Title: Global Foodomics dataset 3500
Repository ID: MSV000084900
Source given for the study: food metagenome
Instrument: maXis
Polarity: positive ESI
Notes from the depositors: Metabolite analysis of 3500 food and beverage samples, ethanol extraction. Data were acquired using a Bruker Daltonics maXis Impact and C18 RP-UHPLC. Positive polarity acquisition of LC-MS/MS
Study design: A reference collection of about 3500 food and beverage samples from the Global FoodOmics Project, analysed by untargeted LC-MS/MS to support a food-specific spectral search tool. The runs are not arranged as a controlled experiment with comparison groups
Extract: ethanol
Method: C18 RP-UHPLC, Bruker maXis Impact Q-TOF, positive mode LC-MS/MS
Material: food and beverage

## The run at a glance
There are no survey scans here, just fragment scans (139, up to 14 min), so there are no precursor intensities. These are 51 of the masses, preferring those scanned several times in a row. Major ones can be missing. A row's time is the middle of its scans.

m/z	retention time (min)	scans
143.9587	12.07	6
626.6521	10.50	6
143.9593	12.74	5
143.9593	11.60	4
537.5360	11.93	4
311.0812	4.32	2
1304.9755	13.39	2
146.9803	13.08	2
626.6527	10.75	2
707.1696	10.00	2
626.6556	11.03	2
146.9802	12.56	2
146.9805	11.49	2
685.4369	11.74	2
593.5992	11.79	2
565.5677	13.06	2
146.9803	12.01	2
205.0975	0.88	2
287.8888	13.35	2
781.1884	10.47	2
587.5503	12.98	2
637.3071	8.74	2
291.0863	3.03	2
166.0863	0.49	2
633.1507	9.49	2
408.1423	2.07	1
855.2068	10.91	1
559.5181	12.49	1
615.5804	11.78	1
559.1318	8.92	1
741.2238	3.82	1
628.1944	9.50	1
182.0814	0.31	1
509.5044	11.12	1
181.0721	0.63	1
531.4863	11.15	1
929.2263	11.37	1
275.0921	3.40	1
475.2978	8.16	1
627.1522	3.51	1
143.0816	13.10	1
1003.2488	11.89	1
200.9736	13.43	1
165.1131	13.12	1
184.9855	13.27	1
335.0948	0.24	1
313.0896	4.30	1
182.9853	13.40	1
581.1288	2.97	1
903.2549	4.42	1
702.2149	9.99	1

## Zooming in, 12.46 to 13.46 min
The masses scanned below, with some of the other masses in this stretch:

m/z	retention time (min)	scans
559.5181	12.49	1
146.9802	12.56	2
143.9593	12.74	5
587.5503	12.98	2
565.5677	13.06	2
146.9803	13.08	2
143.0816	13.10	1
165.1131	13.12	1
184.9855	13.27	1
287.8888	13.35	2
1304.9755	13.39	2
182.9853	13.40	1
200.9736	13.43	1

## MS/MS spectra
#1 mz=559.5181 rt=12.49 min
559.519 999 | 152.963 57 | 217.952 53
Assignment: Likely inorganic or metal-containing ion. A better scan would help confirm this. Estimated probability 0.78.

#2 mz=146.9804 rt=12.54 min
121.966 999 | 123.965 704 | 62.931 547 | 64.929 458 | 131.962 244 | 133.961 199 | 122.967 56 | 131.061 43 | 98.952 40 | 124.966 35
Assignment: Likely inorganic or metal-containing ion. Estimated probability 0.80.

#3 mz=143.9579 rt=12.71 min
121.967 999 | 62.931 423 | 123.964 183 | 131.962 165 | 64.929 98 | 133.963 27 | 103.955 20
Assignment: Likely inorganic or metal-containing ion. Estimated probability 0.80.

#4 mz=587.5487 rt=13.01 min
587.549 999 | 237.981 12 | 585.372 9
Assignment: Ion formula C36H72N2NaO2+; adduct and structure open. This ion alone may not settle the call.

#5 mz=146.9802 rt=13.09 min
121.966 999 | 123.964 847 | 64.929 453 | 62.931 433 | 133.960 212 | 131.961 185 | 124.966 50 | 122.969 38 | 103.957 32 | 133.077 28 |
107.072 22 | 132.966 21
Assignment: Likely inorganic or metal-containing ion. Estimated probability 0.80.

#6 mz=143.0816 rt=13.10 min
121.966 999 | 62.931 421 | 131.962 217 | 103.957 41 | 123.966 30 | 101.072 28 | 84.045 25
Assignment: Tentative composition C6H11N2O2+. Some main peaks are unassigned, so the spectrum may be mixed.

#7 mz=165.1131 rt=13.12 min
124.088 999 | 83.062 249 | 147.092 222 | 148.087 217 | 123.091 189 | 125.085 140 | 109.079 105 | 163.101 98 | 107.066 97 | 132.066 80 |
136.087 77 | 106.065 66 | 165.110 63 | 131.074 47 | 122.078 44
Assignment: Ion formula C8H13N4+; adduct and structure open. A better scan would help confirm this. Estimated probability 0.97.
Fragment ions:
  106.065 C7H8N+ (loss of CH5N3)
  124.088 C6H10N3+ (loss of C2H3N)
  136.087 C7H10N3+ (loss of CH3N)
  148.087 C8H10N3+ (loss of NH3)

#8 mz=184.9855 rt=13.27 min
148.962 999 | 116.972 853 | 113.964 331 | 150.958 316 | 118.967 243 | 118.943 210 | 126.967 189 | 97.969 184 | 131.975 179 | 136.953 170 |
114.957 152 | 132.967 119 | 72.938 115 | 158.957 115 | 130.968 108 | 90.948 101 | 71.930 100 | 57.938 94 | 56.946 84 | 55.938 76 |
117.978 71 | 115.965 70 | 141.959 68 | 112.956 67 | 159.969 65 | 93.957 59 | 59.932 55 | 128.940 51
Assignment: Likely inorganic or metal-containing ion. Estimated probability 0.80.

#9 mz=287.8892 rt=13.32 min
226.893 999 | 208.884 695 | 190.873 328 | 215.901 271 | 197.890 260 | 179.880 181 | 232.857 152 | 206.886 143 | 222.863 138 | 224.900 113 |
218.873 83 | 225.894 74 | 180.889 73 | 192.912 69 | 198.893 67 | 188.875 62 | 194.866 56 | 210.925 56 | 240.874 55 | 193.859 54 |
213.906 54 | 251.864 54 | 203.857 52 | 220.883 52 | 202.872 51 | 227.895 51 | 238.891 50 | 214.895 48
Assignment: Likely inorganic or metal-containing ion. Estimated probability 0.80.

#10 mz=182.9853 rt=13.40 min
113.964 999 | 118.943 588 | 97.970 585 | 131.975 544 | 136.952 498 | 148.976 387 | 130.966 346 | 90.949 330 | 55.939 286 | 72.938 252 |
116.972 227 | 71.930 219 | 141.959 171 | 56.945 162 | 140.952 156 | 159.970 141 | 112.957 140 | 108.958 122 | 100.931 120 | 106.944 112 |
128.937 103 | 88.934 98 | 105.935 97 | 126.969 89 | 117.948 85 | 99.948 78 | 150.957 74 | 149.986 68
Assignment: Likely inorganic or metal-containing ion. Estimated probability 0.80.

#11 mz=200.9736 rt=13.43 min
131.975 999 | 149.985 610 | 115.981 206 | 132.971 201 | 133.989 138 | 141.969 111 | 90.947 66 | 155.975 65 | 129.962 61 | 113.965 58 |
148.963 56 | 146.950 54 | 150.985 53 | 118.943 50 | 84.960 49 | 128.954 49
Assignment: Likely inorganic or metal-containing ion. Estimated probability 0.80.

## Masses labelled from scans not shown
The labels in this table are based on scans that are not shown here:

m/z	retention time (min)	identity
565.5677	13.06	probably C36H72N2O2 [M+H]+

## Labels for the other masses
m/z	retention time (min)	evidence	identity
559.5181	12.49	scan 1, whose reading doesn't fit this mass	not assigned
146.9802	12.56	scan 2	probably an inorganic or metal-containing ion
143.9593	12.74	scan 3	probably an inorganic or metal-containing ion
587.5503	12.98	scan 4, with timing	probably [M+Na]+ of the molecule that gives 565.5677 (C36H72N2O2)
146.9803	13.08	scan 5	probably an inorganic or metal-containing ion
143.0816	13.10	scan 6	tentatively C6H11N2O2+ (the spectrum may be mixed)
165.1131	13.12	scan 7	probably C8H13N4+
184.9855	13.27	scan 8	probably an inorganic or metal-containing ion
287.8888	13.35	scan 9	probably an inorganic or metal-containing ion
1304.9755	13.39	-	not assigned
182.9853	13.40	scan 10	probably an inorganic or metal-containing ion
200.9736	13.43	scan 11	probably an inorganic or metal-containing ion

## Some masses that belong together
- At 13.06 min, 2 masses probably come from one molecule, C36H72N2O2: 565.5677 [M+H]+ and 587.5503 [M+Na]+.